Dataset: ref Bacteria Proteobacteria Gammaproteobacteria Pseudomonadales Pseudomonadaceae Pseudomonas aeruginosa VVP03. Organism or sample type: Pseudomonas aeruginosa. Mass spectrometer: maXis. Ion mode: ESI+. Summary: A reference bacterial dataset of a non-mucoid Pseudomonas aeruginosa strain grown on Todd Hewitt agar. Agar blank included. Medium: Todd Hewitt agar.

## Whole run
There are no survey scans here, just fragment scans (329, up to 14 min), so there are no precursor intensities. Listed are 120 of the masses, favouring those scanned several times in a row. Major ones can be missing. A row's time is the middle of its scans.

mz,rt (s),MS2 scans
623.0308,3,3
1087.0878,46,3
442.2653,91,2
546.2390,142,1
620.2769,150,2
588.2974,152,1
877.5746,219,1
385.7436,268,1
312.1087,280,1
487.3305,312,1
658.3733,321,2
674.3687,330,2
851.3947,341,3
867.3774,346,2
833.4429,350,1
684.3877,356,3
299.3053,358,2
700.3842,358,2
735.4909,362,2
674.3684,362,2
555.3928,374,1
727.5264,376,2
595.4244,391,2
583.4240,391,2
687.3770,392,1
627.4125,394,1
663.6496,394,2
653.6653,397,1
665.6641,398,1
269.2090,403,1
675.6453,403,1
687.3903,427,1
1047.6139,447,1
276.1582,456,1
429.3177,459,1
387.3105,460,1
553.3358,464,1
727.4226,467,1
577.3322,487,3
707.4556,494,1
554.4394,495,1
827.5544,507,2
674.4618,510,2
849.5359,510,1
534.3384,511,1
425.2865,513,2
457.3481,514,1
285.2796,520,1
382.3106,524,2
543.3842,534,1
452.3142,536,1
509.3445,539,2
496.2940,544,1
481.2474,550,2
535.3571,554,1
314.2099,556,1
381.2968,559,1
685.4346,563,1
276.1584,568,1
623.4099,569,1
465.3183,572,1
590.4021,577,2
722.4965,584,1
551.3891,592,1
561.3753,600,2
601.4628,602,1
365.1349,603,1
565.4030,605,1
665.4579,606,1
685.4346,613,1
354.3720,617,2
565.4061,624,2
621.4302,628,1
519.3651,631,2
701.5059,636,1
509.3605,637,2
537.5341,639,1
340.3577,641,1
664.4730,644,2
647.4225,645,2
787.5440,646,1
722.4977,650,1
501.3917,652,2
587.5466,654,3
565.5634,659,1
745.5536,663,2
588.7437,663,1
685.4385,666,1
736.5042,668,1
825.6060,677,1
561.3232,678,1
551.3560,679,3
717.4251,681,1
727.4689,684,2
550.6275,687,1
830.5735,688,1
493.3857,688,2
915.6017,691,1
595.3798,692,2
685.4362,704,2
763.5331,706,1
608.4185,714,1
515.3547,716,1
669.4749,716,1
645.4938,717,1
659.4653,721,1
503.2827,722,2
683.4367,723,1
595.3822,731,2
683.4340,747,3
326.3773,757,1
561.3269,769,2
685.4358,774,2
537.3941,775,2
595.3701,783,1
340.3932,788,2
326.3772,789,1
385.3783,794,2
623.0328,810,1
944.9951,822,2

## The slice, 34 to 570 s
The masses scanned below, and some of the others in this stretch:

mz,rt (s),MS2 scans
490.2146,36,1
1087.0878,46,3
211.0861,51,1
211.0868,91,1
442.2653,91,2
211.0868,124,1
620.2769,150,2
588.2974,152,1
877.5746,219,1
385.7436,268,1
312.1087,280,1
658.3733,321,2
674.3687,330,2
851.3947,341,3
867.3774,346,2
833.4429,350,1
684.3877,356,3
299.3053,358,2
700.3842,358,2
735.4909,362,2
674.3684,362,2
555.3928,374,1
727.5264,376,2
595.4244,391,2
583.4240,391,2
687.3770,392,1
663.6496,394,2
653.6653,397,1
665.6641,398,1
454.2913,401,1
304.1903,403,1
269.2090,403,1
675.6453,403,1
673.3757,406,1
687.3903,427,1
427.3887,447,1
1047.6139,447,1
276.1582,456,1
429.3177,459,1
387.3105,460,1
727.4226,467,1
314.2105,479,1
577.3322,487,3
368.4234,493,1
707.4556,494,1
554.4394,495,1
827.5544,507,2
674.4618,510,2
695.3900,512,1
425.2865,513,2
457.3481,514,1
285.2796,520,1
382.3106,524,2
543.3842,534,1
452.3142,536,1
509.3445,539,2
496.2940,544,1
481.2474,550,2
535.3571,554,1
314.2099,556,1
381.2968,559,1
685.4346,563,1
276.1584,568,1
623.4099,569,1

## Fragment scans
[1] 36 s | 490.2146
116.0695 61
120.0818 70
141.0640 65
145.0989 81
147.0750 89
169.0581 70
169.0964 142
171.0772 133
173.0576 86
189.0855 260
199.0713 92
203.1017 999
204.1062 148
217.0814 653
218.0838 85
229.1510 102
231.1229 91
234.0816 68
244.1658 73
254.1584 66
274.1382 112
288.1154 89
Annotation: Best ion formula, uncertain: C19H32N5O10+. Confidence 0.69.
Peak assignments: 120.0818 = C8H10N+; 169.0964 = C8H13N2O2+; 171.0772 = C7H11N2O3+; 199.0713 = C8H11N2O4+; 203.1017 = C8H15N2O4+; 217.0814 = C8H13N2O5+; 234.0816 = C6H12N5O5+; 244.1658 = C11H22N3O3+; 288.1154 = C6H18N5O8+

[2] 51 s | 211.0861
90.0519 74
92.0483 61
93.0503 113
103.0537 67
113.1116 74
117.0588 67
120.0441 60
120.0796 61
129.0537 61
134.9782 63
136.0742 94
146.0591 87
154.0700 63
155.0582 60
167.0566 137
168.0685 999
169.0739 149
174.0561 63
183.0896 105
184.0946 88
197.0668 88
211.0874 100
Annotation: C13H11N2O+; most likely C13H10N2O as [M+H]+. No structure assigned. Confidence 0.87.
Chance of each structure: 0.25 Pyocyanin, C[n+]1c2ccccc2nc2c([O-])cccc21 as [M+H]+; 0.10 C[n+]1c2ccccc2nc2cc(O)ccc21 as [M]+; 0.04 2-Methoxyphenazine, COc1ccc2nc3ccccc3nc2c1 as [M+H]+; 0.61 other
Peak assignments: 92.0483 = C6H6N+; 103.0537 = C8H7+; 120.0441 = C7H6NO+ loss of C6H5N; 146.0591 = C9H8NO+ loss of C4H3N; 211.0874 = C13H11N2O+ precursor

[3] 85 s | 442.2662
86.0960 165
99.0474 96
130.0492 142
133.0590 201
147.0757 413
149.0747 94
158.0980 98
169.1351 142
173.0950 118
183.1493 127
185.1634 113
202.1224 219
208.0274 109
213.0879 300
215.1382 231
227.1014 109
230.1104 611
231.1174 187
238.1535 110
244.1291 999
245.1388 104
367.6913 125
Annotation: Best ion formula, uncertain: C20H36N5O6+. The call may need more than this one scan. Confidence 0.57.
Peak assignments: 86.0960 = C5H12N+; 130.0492 = C5H8NO3+; 147.0757 = C5H11N2O3+; 158.0980 = C11H12N+; 169.1351 = C9H17N2O+; 173.0950 = C12H13O+; 183.1493 = C10H19N2O+; 202.1224 = C13H16NO+; 213.0879 = C9H13N2O4+; 215.1382 = C10H19N2O3+; 227.1014 = C10H15N2O4+; 238.1535 = C12H20N3O2+; 244.1291 = C10H18N3O4+; 245.1388 = C12H21O5+

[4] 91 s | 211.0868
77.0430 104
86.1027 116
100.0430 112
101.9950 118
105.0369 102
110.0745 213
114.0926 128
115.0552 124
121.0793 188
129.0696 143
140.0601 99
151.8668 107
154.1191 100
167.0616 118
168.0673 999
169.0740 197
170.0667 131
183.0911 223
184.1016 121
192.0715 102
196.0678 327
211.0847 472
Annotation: The ion is C13H11N2O+.

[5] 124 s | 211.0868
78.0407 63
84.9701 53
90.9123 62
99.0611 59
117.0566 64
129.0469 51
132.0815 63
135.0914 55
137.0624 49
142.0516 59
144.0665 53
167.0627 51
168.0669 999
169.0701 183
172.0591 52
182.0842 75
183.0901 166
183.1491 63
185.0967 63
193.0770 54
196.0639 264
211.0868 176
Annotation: [M+H]+ of C13H10N2O, probably Pyocyanin, C[n+]1c2ccccc2nc2c([O-])cccc21. Confidence 0.82.
Chance of each structure for C13H10N2O [M+H]+: 0.82 Pyocyanin, C[n+]1c2ccccc2nc2c([O-])cccc21; 0.18 other
Peak assignments: 183.0901 = C12H11N2+ loss of CO; 193.0770 = C13H9N2+ loss of H2O; 211.0868 = C13H11N2O+ precursor

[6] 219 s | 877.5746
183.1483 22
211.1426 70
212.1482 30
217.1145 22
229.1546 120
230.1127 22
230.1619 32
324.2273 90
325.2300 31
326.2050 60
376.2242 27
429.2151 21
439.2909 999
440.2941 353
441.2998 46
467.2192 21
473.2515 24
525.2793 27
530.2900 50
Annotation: The ion is C44H77N8O10+. Confidence 0.92. Likely class: Polypeptides.
Peak assignments: 229.1546 = C11H21N2O3+

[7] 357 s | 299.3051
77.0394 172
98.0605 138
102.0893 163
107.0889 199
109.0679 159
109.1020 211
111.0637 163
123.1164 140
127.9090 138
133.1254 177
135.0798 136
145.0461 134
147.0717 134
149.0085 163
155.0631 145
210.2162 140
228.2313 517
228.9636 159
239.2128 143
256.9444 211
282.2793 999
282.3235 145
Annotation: Best ion formula, uncertain: C18H39N2O+. Some main peaks are unassigned, so the spectrum may be mixed.

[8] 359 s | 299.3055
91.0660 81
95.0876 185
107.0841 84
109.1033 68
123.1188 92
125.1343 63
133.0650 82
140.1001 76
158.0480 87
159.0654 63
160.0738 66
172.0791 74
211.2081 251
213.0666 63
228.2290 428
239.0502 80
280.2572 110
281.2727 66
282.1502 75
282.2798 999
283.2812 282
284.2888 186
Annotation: Tentatively N-(4-aminobutyl)tetradecanamide, CCCCCCCCCCCCCC(=O)NCCCCN or a related isomer (C18H38N2O, [M+H]+). Some main peaks are unassigned, so the spectrum may be mixed.

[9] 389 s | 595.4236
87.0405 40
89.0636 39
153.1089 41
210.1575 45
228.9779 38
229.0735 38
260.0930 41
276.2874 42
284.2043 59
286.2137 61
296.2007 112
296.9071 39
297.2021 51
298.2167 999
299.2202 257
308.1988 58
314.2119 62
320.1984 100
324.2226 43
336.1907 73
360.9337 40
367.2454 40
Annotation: Best ion formula, uncertain: C40H55N2O2+. This scan alone may not settle the call. Confidence 0.79.
Peak assignments: 286.2137 = C19H28NO+; 296.2007 = C20H26NO+; 298.2167 = C20H28NO+; 308.1988 = C21H26NO+; 314.2119 = C20H28NO2+; 320.1984 = C22H26NO+; 367.2454 = C28H31+

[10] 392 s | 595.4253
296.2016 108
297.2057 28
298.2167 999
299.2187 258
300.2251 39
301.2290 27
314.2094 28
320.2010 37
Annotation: Best ion formula, uncertain: C40H55N2O2+. Confidence 0.81.
Peak assignments: 296.2016 = C20H26NO+; 298.2167 = C20H28NO+

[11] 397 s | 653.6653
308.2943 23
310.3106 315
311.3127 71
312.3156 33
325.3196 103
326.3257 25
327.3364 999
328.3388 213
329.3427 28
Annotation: Best ion formula, uncertain: C40H85N4O2+. Confidence 0.83.
Peak assignments: 310.3106 = C20H40NO+; 325.3196 = C20H41N2O+; 327.3364 = C20H43N2O+

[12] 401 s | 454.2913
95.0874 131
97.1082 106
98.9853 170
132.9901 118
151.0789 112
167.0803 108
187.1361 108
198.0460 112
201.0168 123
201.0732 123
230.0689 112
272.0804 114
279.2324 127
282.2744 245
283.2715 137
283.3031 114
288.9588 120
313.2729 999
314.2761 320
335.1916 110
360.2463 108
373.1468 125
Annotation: Tentatively the lipid LPE 16:0 (C21H44NO7P, [M+H]+).

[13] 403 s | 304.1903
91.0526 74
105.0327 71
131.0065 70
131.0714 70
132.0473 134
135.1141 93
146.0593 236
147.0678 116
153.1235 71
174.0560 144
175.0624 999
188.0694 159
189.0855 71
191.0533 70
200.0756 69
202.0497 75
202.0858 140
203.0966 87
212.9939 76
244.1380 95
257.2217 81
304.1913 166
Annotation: The ion is C18H26NO3+. Confidence 0.94.
Peak assignments: 105.0327 = C7H5O+; 131.0714 = C6H11O3+; 146.0593 = C9H8NO+; 174.0560 = C10H8NO2+; 188.0694 = C11H10NO2+; 202.0858 = C12H12NO2+; 304.1913 = C18H26NO3+ precursor

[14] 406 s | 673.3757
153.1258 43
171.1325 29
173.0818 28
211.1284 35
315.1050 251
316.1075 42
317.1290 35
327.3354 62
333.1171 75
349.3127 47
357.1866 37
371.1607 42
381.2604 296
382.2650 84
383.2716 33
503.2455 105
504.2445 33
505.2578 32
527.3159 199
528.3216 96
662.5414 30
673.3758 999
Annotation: Tentatively Rha-Rha-C10-C10, CCCCCCCC(CC(=O)O)OC(=O)CC(CCCCCCC)OC1OC(C)C(O)C(O)C1OC1OC(C)C(O)C(O)C1O or a related isomer (C32H58O13, [M+Na]+). Confidence 0.62. Likely class: Fatty Acyls.
Peak assignments: 153.1258 = C8H18NaO+; 173.0818 = C8H13O4+; 211.1284 = C10H20NaO3+; 349.3127 = C23H41O2+; 505.2578 = C22H42NaO11+; 527.3159 = C26H48NaO9+; 673.3758 = C32H58NaO13+ precursor

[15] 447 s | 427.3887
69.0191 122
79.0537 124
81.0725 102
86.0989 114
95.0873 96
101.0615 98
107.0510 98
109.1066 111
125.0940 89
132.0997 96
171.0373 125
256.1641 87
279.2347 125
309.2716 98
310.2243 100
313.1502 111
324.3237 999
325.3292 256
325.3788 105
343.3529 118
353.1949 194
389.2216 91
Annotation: Best ion formula, uncertain: C25H51N2O3+. Some main peaks are unassigned, so the spectrum may be mixed.

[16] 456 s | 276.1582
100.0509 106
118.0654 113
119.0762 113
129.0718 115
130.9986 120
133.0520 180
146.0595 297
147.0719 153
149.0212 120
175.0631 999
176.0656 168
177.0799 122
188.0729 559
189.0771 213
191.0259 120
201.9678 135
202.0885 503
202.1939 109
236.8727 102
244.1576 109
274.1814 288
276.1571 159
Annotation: C16H22NO3+; most likely C16H21NO3 as [M+H]+. No structure assigned. Some main peaks are unassigned, so the spectrum may be mixed.

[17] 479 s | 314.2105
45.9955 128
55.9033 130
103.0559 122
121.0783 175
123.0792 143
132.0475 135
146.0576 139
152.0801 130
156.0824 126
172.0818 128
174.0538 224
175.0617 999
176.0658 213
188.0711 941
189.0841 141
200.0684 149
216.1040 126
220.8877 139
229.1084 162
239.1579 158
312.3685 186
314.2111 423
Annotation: Best ion formula, uncertain: C20H28NO2+. Some main peaks are unassigned, so the spectrum may be mixed.

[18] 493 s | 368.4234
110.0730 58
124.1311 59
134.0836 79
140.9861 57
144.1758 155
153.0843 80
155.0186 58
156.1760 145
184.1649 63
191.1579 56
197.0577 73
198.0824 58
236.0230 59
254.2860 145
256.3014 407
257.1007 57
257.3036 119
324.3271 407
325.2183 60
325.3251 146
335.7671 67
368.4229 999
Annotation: Best ion formula, uncertain: C25H54N+.

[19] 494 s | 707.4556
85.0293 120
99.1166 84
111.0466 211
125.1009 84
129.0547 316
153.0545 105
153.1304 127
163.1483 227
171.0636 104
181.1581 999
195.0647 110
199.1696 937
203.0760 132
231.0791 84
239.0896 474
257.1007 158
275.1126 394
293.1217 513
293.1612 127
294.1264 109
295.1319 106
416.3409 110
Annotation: Tentatively CCCCCCCCCC(CC(=O)O)OC(=O)CC(CCCCCCCCC)OC1OC(C)C(O)C(O)C1OC1OC(C)C(O)C(O)C1O or a related isomer (C36H66O13, [M+H]+). Confidence 0.51.
Chance of each structure for C36H66O13 [M+H]+: 0.13 CCCCCCCCCC(CC(=O)O)OC(=O)CC(CCCCCCCCC)OC1OC(C)C(O)C(O)C1OC1OC(C)C(O)C(O)C1O; 0.87 other
Peak assignments: 85.0293 = C4H5O2+; 99.1166 = C7H15+; 129.0547 = C6H9O3+; 153.0545 = C8H9O3+; 163.1483 = C12H19+; 171.0636 = C8H11O4+; 181.1581 = C12H21O+; 195.0647 = C10H11O4+; 199.1696 = C12H23O2+; 231.0791 = C17H11O+; 239.0896 = C12H15O5+; 257.1007 = C12H17O6+; 275.1126 = C12H19O7+; 293.1217 = C12H21O8+; 293.1612 = C13H25O7+; 295.1319 = C19H19O3+

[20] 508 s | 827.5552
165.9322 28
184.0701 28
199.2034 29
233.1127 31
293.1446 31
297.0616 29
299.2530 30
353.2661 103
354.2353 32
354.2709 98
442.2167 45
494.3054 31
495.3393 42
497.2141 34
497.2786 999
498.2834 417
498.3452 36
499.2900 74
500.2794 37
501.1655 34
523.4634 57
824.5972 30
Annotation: Best ion formula, uncertain: C44H80N2O10P+. Confidence 0.58.

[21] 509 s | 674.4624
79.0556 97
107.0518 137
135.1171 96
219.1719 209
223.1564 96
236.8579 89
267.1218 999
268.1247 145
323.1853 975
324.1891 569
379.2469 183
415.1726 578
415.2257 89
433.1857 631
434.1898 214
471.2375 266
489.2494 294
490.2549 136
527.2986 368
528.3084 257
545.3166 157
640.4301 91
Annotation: [M+NH4]+ of C39H60O8, probably CC(C)(C)c1cc(CCC(=O)OCC(CO)(CO)COC(=O)CCc2cc(C(C)(C)C)c(O)c(C(C)(C)C)c2)cc(C(C)(C)C)c1O. Confidence 0.75.
Chance of each structure for C39H60O8 [M+NH4]+: 0.75 CC(C)(C)c1cc(CCC(=O)OCC(CO)(CO)COC(=O)CCc2cc(C(C)(C)C)c(O)c(C(C)(C)C)c2)cc(C(C)(C)C)c1O; 0.25 other
Peak assignments: 79.0556 = C6H7+; 135.1171 = C10H15+; 267.1218 = C14H19O5+; 323.1853 = C18H27O5+; 379.2469 = C22H35O5+; 433.1857 = C23H29O8+; 489.2494 = C27H37O8+

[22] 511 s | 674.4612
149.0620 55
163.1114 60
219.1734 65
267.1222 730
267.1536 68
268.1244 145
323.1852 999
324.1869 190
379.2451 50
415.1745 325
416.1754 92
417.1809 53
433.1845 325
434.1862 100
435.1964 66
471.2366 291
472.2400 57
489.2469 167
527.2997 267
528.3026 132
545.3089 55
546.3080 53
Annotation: [M+NH4]+ of C39H60O8, probably CC(C)(C)c1cc(CCC(=O)OCC(CO)(CO)COC(=O)CCc2cc(C(C)(C)C)c(O)c(C(C)(C)C)c2)cc(C(C)(C)C)c1O. Confidence 0.77.
Chance of each structure for C39H60O8 [M+NH4]+: 0.77 CC(C)(C)c1cc(CCC(=O)OCC(CO)(CO)COC(=O)CCc2cc(C(C)(C)C)c(O)c(C(C)(C)C)c2)cc(C(C)(C)C)c1O; 0.23 other
Peak assignments: 163.1114 = C11H15O+; 219.1734 = C15H23O+; 267.1222 = C14H19O5+; 323.1852 = C18H27O5+; 379.2451 = C22H35O5+; 433.1845 = C23H29O8+; 489.2469 = C27H37O8+; 545.3089 = C31H45O8+; 546.3080 = C30H44NO8+

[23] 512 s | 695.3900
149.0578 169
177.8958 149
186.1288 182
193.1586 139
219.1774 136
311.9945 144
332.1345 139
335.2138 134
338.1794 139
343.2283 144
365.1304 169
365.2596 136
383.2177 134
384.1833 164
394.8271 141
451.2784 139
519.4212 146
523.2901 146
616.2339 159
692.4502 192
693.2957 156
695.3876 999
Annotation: Comes out with scan 21, and together they fit one molecule, C39H60O8, as [M+NH4]+ there and [M+K]+ here. So this ion is probably C39H60KO8+.
Peak assignments: 193.1586 = C13H21O+; 335.2138 = C22H32K+; 343.2283 = C22H31O3+; 365.2596 = C24H38K+; 383.2177 = C19H36KO5+; 451.2784 = C24H44KO5+; 519.4212 = C36H55O2+; 695.3876 = C39H60KO8+ precursor

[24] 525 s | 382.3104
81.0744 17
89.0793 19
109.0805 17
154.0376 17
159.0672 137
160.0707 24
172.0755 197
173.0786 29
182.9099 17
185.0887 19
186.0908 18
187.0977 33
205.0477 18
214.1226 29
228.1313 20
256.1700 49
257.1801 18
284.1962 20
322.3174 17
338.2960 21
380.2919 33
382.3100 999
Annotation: Best ion formula, uncertain: C26H40NO+. Confidence 0.61.
Chance of each structure for C26H39NO [M+H]+: 0.08 2-[(E)-dodec-1-enyl]-1-pentylquinolin-4-one, CCCCCCCCCCC=Cc1cc(=O)c2ccccc2n1CCCCC; 0.06 1-propyl-2-[(E)-tetradec-1-enyl]quinolin-4-one, CCCCCCCCCCCCC=Cc1cc(=O)c2ccccc2n1CCC; 0.86 other
Peak assignments: 172.0755 = C11H10NO+; 186.0908 = C12H12NO+; 214.1226 = C14H16NO+; 256.1700 = C17H22NO+; 382.3100 = C26H40NO+ precursor

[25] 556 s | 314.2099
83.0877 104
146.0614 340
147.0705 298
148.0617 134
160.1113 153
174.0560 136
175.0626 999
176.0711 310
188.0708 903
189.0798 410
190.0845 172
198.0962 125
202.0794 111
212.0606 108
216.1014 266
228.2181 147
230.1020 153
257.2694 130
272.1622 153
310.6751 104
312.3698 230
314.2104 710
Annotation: C20H28NO2+; most likely C20H27NO2 as [M+H]+. No structure assigned. Confidence 0.83. Likely class: Quinolines and derivatives.
Chance of each structure for C20H27NO2 [M+H]+: 0.18 1-hydroxy-2-[(Z)-undec-4-enyl]quinolin-4-one, CCCCCCC=CCCCc1cc(=O)c2ccccc2n1O; 0.82 other
Peak assignments: 146.0614 = C9H8NO+; 160.1113 = C11H14N+; 174.0560 = C10H8NO2+; 176.0711 = C10H10NO2+; 188.0708 = C11H10NO2+; 216.1014 = C13H14NO2+ loss of C7H14; 272.1622 = C17H22NO2+ loss of C3H6; 314.2104 = C20H28NO2+ precursor

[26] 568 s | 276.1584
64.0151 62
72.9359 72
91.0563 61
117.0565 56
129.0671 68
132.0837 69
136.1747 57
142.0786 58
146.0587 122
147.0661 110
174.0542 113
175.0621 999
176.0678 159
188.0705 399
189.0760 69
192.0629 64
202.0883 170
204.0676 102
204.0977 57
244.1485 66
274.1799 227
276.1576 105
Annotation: C16H22NO3+; most likely C16H21NO3 as [M+H]+. No structure assigned. Confidence 0.83.
Chance of each structure for C16H21NO3 [M+H]+: 0.08 CCCC(O)CCCc1nc2ccccc2c(O)c1O (in silico); 0.07 3-hydroxy-2-(7-hydroxyheptyl)-1H-quinolin-4-one, OCCCCCCCc1nc2ccccc2c(O)c1O (in silico); 0.85 other
Peak assignments: 146.0587 = C9H8NO+; 174.0542 = C10H8NO2+; 188.0705 = C11H10NO2+ loss of C5H12O; 202.0883 = C12H12NO2+ loss of C4H10O; 276.1576 = C16H22NO3+ precursor

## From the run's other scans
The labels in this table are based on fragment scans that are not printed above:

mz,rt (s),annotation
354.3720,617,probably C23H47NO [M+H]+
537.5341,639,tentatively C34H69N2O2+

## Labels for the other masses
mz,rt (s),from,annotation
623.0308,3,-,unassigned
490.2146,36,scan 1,tentatively C19H32N5O10+
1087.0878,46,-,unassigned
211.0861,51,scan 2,probably C13H10N2O [M+H]+
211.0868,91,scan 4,probably C13H11N2O+
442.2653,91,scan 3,tentatively C20H36N5O6+
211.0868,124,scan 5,"likely Pyocyanin, C13H10N2O [M+H]+"
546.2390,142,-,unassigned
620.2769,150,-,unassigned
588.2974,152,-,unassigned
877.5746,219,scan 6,C44H77N8O10+
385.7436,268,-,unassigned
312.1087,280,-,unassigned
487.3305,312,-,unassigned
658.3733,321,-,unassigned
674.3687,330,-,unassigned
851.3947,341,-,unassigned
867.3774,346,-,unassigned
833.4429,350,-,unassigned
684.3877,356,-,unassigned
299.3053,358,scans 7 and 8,"tentatively N-(4-aminobutyl)tetradecanamide or an isomer, C18H38N2O [M+H]+ (the spectrum may be mixed)"
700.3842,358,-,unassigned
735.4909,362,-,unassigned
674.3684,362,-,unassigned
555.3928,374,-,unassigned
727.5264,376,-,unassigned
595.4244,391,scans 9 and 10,tentatively C40H55N2O2+
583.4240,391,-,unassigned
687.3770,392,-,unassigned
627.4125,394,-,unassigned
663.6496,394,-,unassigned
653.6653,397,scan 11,tentatively C40H85N4O2+
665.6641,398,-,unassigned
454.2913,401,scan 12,"tentatively LPE 16:0, C21H44NO7P [M+H]+"
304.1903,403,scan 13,C18H26NO3+
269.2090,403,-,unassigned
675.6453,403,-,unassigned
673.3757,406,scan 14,"tentatively Rha-Rha-C10-C10 or an isomer, C32H58O13 [M+Na]+"
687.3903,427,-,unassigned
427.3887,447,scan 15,tentatively C25H51N2O3+ (the spectrum may be mixed)
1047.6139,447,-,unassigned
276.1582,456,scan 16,probably C16H21NO3 [M+H]+ (the spectrum may be mixed)
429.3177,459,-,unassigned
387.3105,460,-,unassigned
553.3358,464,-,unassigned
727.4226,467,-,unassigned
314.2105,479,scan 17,tentatively C20H28NO2+ (the spectrum may be mixed)
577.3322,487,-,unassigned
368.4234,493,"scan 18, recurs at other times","tentatively C25H54N+ (perhaps background, or a peak's tail)"
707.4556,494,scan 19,"tentatively CCCCCCCCCC(CC(=O)O)OC(=O)CC(CCCCCCCCC)OC1OC(C)C(O)C(O)C1OC1OC(C)C(O)C(O)C1O or an isomer, C36H66O13 [M+H]+"
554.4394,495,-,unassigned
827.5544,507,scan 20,tentatively C44H80N2O10P+
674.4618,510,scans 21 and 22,"likely CC(C)(C)c1cc(CCC(=O)OCC(CO)(CO)COC(=O)CCc2cc(C(C)(C)C)c(O)c(C(C)(C)C)c2)cc(C(C)(C)C)c1O, C39H60O8 [M+NH4]+, usually a lab contaminant"
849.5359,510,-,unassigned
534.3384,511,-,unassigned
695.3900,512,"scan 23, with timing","probably [M+K]+ of the molecule that gives 674.4618 (C39H60O8), usually a lab contaminant"
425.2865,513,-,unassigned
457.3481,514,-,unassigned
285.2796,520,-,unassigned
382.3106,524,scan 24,tentatively C26H40NO+
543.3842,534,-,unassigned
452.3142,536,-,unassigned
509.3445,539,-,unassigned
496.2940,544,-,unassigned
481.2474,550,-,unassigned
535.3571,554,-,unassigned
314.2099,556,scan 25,probably C20H27NO2 [M+H]+
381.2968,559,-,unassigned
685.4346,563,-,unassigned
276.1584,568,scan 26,probably C16H21NO3 [M+H]+
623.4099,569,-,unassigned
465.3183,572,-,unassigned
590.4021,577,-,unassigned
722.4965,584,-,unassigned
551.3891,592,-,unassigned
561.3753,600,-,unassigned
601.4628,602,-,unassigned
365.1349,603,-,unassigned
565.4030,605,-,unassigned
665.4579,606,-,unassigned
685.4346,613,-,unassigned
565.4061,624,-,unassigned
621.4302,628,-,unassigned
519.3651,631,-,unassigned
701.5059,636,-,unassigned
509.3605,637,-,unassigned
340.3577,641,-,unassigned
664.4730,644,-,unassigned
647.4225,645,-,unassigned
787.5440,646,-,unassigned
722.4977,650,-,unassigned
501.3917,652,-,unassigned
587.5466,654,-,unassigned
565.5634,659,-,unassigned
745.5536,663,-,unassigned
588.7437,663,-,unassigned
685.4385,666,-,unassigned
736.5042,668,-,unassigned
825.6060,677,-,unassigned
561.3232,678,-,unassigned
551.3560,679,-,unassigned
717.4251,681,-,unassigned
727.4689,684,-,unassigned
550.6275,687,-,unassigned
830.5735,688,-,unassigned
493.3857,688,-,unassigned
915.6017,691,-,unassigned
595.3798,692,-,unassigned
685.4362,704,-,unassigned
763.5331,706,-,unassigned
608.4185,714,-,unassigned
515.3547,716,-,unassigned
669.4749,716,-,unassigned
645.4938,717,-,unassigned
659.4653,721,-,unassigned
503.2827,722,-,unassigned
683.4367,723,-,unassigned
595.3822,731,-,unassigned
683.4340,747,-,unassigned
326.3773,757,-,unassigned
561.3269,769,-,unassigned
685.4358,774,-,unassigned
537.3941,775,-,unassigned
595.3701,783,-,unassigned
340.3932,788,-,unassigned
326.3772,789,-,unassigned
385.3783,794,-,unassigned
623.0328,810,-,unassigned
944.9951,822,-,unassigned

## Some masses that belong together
- At 510 s, 2 masses probably come from one molecule, likely CC(C)(C)c1cc(CCC(=O)OCC(CO)(CO)COC(=O)CCc2cc(C(C)(C)C)c(O)c(C(C)(C)C)c2)cc(C(C)(C)C)c1O (C39H60O8), usually a lab contaminant: 674.4618 [M+NH4]+ and 695.3900 [M+K]+.